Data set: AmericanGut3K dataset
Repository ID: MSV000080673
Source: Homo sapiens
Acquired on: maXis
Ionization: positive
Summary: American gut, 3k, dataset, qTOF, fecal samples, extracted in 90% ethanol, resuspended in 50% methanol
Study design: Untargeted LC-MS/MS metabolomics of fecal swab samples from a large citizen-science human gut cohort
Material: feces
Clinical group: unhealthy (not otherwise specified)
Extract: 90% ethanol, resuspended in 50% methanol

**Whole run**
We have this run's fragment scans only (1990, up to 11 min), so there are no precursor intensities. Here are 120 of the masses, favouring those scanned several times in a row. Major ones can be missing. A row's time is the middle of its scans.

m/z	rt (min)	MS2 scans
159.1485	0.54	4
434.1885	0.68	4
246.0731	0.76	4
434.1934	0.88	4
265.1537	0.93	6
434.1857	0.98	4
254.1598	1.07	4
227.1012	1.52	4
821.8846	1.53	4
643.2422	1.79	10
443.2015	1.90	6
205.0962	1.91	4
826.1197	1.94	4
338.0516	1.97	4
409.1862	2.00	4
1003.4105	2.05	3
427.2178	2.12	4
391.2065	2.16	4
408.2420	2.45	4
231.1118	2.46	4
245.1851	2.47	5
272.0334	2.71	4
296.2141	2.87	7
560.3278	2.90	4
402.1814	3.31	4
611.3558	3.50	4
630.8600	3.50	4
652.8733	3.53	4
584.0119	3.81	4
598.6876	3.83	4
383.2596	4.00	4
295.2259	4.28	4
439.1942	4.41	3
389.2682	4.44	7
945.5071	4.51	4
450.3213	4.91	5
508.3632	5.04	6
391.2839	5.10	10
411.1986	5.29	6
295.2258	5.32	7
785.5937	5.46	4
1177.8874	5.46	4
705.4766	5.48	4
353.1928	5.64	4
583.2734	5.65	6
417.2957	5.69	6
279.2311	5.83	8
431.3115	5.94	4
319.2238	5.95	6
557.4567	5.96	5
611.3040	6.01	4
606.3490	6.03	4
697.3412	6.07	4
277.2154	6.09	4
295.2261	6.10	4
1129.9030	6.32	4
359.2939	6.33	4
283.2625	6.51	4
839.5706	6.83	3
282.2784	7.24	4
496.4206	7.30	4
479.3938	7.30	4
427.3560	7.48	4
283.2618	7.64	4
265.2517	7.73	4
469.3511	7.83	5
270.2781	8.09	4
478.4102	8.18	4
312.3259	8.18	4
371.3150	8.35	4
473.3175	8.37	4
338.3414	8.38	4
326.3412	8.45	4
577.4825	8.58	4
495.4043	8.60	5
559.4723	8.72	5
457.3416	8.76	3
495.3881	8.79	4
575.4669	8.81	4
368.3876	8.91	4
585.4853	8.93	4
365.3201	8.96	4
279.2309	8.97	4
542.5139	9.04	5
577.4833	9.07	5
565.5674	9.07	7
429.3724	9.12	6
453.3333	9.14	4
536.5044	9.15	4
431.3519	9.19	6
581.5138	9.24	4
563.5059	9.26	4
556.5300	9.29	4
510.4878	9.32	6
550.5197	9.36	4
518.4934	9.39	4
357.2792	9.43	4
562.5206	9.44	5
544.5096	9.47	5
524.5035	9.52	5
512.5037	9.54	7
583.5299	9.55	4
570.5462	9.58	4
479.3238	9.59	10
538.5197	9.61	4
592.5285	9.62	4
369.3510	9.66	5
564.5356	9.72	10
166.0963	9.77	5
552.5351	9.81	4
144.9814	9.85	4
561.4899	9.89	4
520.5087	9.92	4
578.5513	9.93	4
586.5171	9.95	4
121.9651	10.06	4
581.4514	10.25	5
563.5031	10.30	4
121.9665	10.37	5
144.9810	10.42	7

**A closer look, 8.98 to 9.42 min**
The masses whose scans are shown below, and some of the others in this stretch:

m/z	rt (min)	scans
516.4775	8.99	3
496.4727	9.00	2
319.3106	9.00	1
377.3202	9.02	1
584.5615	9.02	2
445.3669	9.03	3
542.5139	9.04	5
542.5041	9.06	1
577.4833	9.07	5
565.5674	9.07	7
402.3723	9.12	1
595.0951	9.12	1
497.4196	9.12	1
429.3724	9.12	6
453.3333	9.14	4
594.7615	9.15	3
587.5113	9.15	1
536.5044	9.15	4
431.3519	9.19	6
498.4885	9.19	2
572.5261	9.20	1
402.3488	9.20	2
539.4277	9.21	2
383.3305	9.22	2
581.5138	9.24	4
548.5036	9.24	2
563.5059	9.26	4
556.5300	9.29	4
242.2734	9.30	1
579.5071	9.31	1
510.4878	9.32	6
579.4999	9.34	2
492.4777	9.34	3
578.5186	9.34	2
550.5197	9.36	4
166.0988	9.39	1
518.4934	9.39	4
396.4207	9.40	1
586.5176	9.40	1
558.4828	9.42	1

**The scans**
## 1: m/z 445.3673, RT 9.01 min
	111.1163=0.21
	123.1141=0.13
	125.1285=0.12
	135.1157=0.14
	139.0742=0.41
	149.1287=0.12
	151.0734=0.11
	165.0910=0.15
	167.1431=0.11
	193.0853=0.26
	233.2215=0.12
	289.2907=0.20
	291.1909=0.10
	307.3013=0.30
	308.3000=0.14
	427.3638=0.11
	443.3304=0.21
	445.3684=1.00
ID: Tentative composition C29H49O3+. A better scan would help confirm this.

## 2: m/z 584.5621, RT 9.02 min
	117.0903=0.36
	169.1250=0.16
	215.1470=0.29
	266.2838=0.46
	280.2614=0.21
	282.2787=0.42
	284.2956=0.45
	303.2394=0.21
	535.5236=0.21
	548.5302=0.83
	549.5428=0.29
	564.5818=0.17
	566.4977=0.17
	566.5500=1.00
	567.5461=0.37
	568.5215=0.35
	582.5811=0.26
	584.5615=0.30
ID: C36H74NO4+; most likely C36H73NO4 as [M+H]+. No structure assigned.

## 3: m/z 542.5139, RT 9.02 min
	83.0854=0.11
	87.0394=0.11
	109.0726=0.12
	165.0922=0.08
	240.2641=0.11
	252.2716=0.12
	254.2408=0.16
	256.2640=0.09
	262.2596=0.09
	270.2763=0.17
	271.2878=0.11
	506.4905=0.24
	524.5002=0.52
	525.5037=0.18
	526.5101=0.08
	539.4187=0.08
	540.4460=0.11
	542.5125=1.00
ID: C33H68NO4+; most likely C33H67NO4 as [M+H]+. No structure assigned.

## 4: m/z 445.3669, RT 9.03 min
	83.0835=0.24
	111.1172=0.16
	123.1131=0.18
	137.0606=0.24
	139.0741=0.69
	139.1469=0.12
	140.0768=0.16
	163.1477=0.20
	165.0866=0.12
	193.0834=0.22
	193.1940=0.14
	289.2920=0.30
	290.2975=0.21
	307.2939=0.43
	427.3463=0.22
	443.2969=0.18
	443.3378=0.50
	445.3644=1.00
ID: Tentative composition C29H49O3+. A better scan would help confirm this.

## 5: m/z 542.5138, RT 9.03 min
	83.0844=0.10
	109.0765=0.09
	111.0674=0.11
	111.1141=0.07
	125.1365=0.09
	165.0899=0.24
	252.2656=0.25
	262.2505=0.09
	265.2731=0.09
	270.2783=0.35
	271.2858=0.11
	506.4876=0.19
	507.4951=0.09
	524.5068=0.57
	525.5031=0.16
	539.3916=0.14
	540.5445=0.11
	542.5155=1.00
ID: Composition C33H68NO4+; not identified further. Confidence 0.96.
Annotated peaks:
  m/z 83.0844 C6H11+
  m/z 165.0899 C10H13O2+
  m/z 252.2656 C17H34N+
  m/z 262.2505 C18H32N+
  m/z 270.2783 C17H36NO+
  m/z 506.4876 C33H64NO2+ (2 H2O lost)
  m/z 542.5155 C33H68NO4+ (precursor)

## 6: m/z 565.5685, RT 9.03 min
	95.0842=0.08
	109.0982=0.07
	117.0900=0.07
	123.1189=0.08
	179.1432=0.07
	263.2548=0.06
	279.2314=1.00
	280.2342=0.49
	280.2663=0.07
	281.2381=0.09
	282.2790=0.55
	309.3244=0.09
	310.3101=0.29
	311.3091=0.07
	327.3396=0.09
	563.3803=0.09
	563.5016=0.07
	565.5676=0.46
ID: [M+H]+ of C36H72N2O2; a weak lead is N-[2-(hexadecanoylamino)ethyl]octadecanamide, CCCCCCCCCCCCCCCCCC(=O)NCCNC(=O)CCCCCCCCCCCCCCC or something close to it. A better scan would help confirm this. Confidence 0.69.
Annotated peaks:
  m/z 95.0842 C7H11+
  m/z 117.0900 C6H13O2+
  m/z 179.1432 C12H19O+
  m/z 279.2314 C18H31O2+
  m/z 282.2790 C18H36NO+
  m/z 309.3244 C20H41N2+
  m/z 310.3101 C20H40NO+
  m/z 565.5676 C36H73N2O2+ (precursor)

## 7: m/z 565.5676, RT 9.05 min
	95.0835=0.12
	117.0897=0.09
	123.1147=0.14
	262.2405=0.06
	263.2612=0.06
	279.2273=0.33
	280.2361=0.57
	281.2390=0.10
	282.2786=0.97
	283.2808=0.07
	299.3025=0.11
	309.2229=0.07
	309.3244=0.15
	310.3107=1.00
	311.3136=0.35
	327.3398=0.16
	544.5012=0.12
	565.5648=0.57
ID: [M+H]+ of C36H72N2O2; a weak lead is N-[2-(hexadecanoylamino)ethyl]octadecanamide, CCCCCCCCCCCCCCCCCC(=O)NCCNC(=O)CCCCCCCCCCCCCCC or something close to it. A better scan would help confirm this. Confidence 0.69.
Annotated peaks:
  m/z 117.0897 C6H13O2+
  m/z 282.2786 C18H36NO+
  m/z 299.3025 C18H39N2O+
  m/z 309.3244 C20H41N2+
  m/z 310.3107 C20H40NO+
  m/z 565.5648 C36H73N2O2+ (precursor)

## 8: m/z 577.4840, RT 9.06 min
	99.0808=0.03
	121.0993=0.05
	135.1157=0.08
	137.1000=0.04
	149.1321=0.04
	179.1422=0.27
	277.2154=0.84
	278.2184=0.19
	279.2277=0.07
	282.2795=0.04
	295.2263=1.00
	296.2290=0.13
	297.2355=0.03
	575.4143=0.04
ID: Composition C36H65O5+; not identified further. A better scan would help confirm this. Confidence 0.91.
Annotated peaks:
  m/z 121.0993 C9H13+
  m/z 135.1157 C10H15+
  m/z 149.1321 C11H17+
  m/z 179.1422 C12H19O+
  m/z 277.2154 C18H29O2+
  m/z 295.2263 C18H31O3+

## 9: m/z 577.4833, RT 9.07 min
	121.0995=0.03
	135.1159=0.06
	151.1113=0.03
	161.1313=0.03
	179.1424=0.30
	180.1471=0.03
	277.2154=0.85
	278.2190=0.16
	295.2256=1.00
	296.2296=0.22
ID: Composition C36H65O5+; not identified further. A better scan would help confirm this. Confidence 0.90.
Annotated peaks:
  m/z 135.1159 C10H15+
  m/z 179.1424 C12H19O+
  m/z 277.2154 C18H29O2+
  m/z 295.2256 C18H31O3+

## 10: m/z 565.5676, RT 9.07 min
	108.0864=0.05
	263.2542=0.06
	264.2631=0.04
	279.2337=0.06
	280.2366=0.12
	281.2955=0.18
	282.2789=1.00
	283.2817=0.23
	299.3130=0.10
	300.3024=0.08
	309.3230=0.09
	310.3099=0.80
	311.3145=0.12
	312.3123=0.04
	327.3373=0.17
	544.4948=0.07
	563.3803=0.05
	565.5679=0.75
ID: [M+H]+ of C36H72N2O2; a weak lead is N-[2-(hexadecanoylamino)ethyl]octadecanamide, CCCCCCCCCCCCCCCCCC(=O)NCCNC(=O)CCCCCCCCCCCCCCC or something close to it. Confidence 0.70.
Annotated peaks:
  m/z 281.2955 C18H37N2+
  m/z 282.2789 C18H36NO+
  m/z 309.3230 C20H41N2+
  m/z 310.3099 C20H40NO+
  m/z 327.3373 C20H43N2O+
  m/z 565.5679 C36H73N2O2+ (precursor)

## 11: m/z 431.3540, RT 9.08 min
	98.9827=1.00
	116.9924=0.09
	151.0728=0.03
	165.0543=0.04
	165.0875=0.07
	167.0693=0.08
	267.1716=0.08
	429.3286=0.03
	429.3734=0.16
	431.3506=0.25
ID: Tentative composition C28H47O3+. A better scan would help confirm this. Much of the strong signal is not assigned to this ion.

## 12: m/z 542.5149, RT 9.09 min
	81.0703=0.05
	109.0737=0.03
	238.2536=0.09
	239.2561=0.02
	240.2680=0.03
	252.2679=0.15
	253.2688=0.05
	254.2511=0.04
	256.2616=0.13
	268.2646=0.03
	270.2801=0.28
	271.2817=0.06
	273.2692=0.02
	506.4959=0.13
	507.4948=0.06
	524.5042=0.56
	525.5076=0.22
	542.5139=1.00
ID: C33H68NO4+; most likely C33H67NO4 as [M+H]+. No structure assigned. Confidence 0.95.
Annotated peaks:
  m/z 81.0703 C6H9+
  m/z 240.2680 C16H34N+
  m/z 252.2679 C17H34N+
  m/z 256.2616 C16H34NO+
  m/z 524.5042 C33H66NO3+ (H2O lost)
  m/z 542.5139 C33H68NO4+ (precursor)

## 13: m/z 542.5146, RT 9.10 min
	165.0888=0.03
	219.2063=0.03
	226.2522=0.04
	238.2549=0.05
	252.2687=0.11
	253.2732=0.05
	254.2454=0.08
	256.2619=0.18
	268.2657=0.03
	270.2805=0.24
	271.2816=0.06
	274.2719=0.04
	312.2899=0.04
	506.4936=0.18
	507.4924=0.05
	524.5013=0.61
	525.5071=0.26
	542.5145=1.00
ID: C33H68NO4+; most likely C33H67NO4 as [M+H]+. No structure assigned. Confidence 0.95. Class: Sphingolipids.
Annotated peaks:
  m/z 165.0888 C10H13O2+
  m/z 226.2522 C15H32N+
  m/z 252.2687 C17H34N+
  m/z 254.2454 C16H32NO+
  m/z 256.2619 C16H34NO+
  m/z 274.2719 C16H36NO2+
  m/z 312.2899 C19H38NO2+
  m/z 506.4936 C33H64NO2+ (2 H2O lost)
  m/z 524.5013 C33H66NO3+ (H2O lost)
  m/z 542.5145 C33H68NO4+ (precursor)

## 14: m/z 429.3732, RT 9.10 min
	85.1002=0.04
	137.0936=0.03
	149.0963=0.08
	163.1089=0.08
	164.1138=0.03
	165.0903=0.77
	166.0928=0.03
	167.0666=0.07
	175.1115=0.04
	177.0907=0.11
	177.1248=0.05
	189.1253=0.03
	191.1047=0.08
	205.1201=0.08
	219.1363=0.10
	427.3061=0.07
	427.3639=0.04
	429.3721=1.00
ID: Tentative composition C29H49O2+. Confidence 0.80.
Annotated peaks:
  m/z 85.1002 C6H13+
  m/z 149.0963 C10H13O+
  m/z 165.0903 C10H13O2+
  m/z 175.1115 C12H15O+
  m/z 177.0907 C11H13O2+
  m/z 189.1253 C13H17O+
  m/z 191.1047 C12H15O2+
  m/z 205.1201 C13H17O2+
  m/z 219.1363 C14H19O2+
  m/z 429.3721 C29H49O2+ (precursor)

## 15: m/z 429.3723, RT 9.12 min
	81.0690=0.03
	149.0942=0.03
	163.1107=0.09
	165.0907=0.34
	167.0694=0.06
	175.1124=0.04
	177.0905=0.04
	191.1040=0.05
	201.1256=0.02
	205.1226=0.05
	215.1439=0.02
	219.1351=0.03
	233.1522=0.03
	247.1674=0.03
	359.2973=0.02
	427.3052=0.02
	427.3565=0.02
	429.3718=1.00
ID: Composition C29H49O2+; not identified further. Confidence 0.99. Class: Prenol lipids.
Annotated peaks:
  m/z 81.0690 C6H9+
  m/z 149.0942 C10H13O+
  m/z 163.1107 C11H15O+
  m/z 165.0907 C10H13O2+
  m/z 177.0905 C11H13O2+
  m/z 191.1040 C12H15O2+
  m/z 201.1256 C14H17O+
  m/z 205.1226 C13H17O2+
  m/z 219.1351 C14H19O2+
  m/z 233.1522 C15H21O2+
  m/z 247.1674 C16H23O2+
  m/z 429.3718 C29H49O2+ (precursor)
Ranked candidates:
  Cc1c(C)c2c(c(C)c1O)C=CC(C)(CCCC(C)CCCC(C)CCCC(C)C)O2 as [M+H]+ (0.12)
  Tocopherylquinone, CC1=C(C)C(=O)C(CCC(C)(O)CCCC(C)CCCC(C)CCCC(C)C)=C(C)C1=O as [M+H-H2O]+ (0.09)
  Cc1c(C)c2c(c(C)c1O)CCC(C)(CCCC(C)CCCC(C)CCCC(C)(C)O)O2 as [M+H-H2O]+ (0.04)
  13-hydroxy-alpha-tocopherol, Cc1c(C)c2c(c(C)c1O)CCC(C)(CCCC(C)CCCC(C)CCCC(C)CO)O2 as [M+H-H2O]+ (0.03)
  other (0.72)

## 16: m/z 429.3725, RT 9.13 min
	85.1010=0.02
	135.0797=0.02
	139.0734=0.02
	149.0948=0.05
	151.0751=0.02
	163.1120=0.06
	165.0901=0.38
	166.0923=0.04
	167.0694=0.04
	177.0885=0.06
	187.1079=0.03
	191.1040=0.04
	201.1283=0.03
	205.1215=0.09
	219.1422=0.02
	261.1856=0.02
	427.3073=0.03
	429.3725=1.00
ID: Composition C29H49O2+; not identified further. Confidence 0.99. Class: Prenol lipids.
Annotated peaks:
  m/z 85.1010 C6H13+
  m/z 135.0797 C9H11O+
  m/z 139.0734 C8H11O2+
  m/z 149.0948 C10H13O+
  m/z 151.0751 C9H11O2+
  m/z 163.1120 C11H15O+
  m/z 165.0901 C10H13O2+
  m/z 177.0885 C11H13O2+
  m/z 191.1040 C12H15O2+
  m/z 205.1215 C13H17O2+
  m/z 429.3725 C29H49O2+ (precursor)
Ranked candidates:
  Cc1c(C)c2c(c(C)c1O)C=CC(C)(CCCC(C)CCCC(C)CCCC(C)C)O2 as [M+H]+ (0.12)
  Tocopherylquinone, CC1=C(C)C(=O)C(CCC(C)(O)CCCC(C)CCCC(C)CCCC(C)C)=C(C)C1=O as [M+H-H2O]+ (0.09)
  Cc1c(C)c2c(c(C)c1O)CCC(C)(CCCC(C)CCCC(C)CCCC(C)(C)O)O2 as [M+H-H2O]+ (0.04)
  13-hydroxy-alpha-tocopherol, Cc1c(C)c2c(c(C)c1O)CCC(C)(CCCC(C)CCCC(C)CCCC(C)CO)O2 as [M+H-H2O]+ (0.03)
  other (0.72)

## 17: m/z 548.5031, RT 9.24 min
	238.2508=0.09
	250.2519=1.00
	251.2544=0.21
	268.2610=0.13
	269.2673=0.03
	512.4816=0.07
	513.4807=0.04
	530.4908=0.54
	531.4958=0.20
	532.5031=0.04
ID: A weak lead: Cer 35:3;O2, C35H65NO3, [M+H]+. Confidence 0.51.
Annotated peaks:
  m/z 238.2508 C16H32N+
  m/z 250.2519 C17H32N+
  m/z 268.2610 C17H34NO+
  m/z 512.4816 C35H62NO+ (2 H2O lost)
  m/z 530.4908 C35H64NO2+ (H2O lost)

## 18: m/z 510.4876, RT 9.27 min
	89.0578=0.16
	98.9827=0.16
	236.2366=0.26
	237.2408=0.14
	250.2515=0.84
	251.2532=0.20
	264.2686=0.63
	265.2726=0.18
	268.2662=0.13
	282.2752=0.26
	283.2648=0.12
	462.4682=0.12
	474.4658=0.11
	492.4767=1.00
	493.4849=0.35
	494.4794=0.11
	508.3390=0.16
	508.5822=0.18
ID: Cer 32:1;O2, C32H63NO3, [M+H]+; ceramide by its class-specific fragments.
Annotated peaks:
  m/z 236.2366 C16H30N+
  m/z 250.2515 C17H32N+
  m/z 264.2686 C18H34N+
  m/z 282.2752 C18H36NO+
  m/z 474.4658 C32H60NO+ (2 H2O lost)
  m/z 492.4767 C32H62NO2+ (H2O lost)

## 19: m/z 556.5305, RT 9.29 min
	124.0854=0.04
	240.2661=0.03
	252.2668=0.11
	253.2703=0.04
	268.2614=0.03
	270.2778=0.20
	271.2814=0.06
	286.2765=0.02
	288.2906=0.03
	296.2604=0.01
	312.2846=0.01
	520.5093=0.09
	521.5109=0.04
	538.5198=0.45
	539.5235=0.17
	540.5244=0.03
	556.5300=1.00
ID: C34H70NO4+; most likely C34H69NO4 as [M+H]+. No structure assigned. Confidence 0.99.
Annotated peaks:
  m/z 240.2661 C16H34N+
  m/z 252.2668 C17H34N+
  m/z 268.2614 C17H34NO+
  m/z 270.2778 C17H36NO+
  m/z 520.5093 C34H66NO2+ (2 H2O lost)
  m/z 538.5198 C34H68NO3+ (H2O lost)
  m/z 556.5300 C34H70NO4+ (precursor)

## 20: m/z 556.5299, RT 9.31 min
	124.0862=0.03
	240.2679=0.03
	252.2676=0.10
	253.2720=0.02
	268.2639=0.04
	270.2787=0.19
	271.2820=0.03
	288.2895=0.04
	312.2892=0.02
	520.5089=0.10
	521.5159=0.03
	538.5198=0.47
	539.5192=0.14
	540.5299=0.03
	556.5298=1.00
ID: C34H70NO4+; most likely C34H69NO4 as [M+H]+. No structure assigned. Confidence 0.99.
Annotated peaks:
  m/z 240.2679 C16H34N+
  m/z 252.2676 C17H34N+
  m/z 268.2639 C17H34NO+
  m/z 270.2787 C17H36NO+
  m/z 288.2895 C17H38NO2+
  m/z 312.2892 C19H38NO2+
  m/z 520.5089 C34H66NO2+ (2 H2O lost)
  m/z 538.5198 C34H68NO3+ (H2O lost)
  m/z 556.5298 C34H70NO4+ (precursor)

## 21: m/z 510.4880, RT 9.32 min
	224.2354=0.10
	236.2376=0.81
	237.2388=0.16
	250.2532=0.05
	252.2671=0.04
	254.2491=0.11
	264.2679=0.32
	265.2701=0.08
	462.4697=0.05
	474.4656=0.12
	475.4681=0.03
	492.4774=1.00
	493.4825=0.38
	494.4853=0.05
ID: Lipid: Cer 32:1;O2 (C32H63NO3, [M+H]+). Only the total of carbons and double bonds is known.
Annotated peaks:
  m/z 224.2354 C15H30N+
  m/z 236.2376 C16H30N+
  m/z 250.2532 C17H32N+
  m/z 264.2679 C18H34N+
  m/z 474.4656 C32H60NO+ (2 H2O lost)
  m/z 492.4774 C32H62NO2+ (H2O lost)

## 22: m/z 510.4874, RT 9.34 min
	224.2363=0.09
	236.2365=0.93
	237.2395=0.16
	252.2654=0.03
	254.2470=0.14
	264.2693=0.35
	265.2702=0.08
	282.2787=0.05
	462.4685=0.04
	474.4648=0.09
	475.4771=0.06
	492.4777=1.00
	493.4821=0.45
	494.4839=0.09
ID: ceramide; Cer 32:1;O2; C32H63NO3; [M+H]+.
Annotated peaks:
  m/z 224.2363 C15H30N+
  m/z 236.2365 C16H30N+
  m/z 254.2470 C16H32NO+
  m/z 282.2787 C18H36NO+
  m/z 474.4648 C32H60NO+ (2 H2O lost)
  m/z 492.4777 C32H62NO2+ (H2O lost)

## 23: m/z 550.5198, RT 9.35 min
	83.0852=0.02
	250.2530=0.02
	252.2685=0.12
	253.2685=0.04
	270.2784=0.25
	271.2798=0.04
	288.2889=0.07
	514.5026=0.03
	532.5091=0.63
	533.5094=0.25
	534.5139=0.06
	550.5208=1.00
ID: C35H68NO3+; most likely C35H67NO3 as [M+H]+. No structure assigned. Confidence 0.98. Class: Sphingolipids.
Annotated peaks:
  m/z 252.2685 C17H34N+
  m/z 270.2784 C17H36NO+
  m/z 288.2889 C17H38NO2+
  m/z 532.5091 C35H66NO2+ (H2O lost)
  m/z 550.5208 C35H68NO3+ (precursor)

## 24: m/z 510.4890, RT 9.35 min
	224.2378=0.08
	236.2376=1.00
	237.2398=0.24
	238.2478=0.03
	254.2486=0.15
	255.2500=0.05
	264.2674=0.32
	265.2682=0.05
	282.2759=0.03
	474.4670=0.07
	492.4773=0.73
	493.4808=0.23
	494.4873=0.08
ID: Fragments are those of a ceramide. Mass fits Cer 32:1;O2, C32H63NO3, as [M+H]+. Sum composition; the individual chains are not resolved.
Annotated peaks:
  m/z 224.2378 C15H30N+
  m/z 236.2376 C16H30N+
  m/z 264.2674 C18H34N+
  m/z 474.4670 C32H60NO+ (2 H2O lost)
  m/z 492.4773 C32H62NO2+ (H2O lost)

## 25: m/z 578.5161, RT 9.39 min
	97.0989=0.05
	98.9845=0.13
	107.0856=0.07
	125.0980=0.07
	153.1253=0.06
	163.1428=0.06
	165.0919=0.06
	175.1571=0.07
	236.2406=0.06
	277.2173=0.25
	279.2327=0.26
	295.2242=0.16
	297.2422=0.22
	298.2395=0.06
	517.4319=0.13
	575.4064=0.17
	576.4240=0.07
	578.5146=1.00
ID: Tentative composition C36H68NO4+. A better scan would help confirm this.

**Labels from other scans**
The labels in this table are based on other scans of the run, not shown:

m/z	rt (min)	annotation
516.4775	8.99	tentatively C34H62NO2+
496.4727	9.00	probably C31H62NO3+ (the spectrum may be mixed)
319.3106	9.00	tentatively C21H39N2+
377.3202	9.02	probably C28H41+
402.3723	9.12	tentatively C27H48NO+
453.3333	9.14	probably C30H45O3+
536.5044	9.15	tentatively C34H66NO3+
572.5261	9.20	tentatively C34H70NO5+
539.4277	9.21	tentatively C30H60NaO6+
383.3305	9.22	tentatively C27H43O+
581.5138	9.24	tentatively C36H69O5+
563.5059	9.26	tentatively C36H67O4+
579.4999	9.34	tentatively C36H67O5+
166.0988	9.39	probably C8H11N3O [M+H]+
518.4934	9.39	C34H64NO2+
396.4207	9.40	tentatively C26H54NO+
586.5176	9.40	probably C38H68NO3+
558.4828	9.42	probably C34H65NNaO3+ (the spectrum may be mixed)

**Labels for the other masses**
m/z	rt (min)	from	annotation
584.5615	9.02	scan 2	probably C36H73NO4 [M+H]+
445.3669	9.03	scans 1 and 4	tentatively C29H49O3+
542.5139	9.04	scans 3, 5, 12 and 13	probably C33H67NO4 [M+H]+
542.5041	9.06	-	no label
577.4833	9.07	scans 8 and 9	probably C36H65O5+
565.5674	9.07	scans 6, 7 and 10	tentatively N-[2-(hexadecanoylamino)ethyl]octadecanamide or an isomer, C36H72N2O2 [M+H]+, usually a lab contaminant
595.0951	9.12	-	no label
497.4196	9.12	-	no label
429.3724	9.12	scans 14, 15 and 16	tentatively C29H49O2+
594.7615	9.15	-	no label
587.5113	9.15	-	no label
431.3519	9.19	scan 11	tentatively C28H47O3+ (the spectrum may be mixed)
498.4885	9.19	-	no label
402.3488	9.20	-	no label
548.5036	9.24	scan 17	tentatively Cer 35:3;O2, C35H65NO3 [M+H]+
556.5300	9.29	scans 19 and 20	probably C34H69NO4 [M+H]+
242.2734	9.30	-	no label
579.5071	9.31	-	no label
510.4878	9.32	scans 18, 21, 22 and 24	Cer 32:1;O2, C32H63NO3 [M+H]+
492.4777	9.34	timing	probably [M+H-H2O]+ of the molecule that gives 510.4878 (Cer 32:1;O2)
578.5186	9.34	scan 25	tentatively C36H68NO4+
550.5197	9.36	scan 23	probably C35H67NO3 [M+H]+

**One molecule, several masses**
- At 9.32 min, 2 masses probably come from one molecule, Cer 32:1;O2 (C32H63NO3): 510.4878 [M+H]+ and 492.4777 [M+H-H2O]+.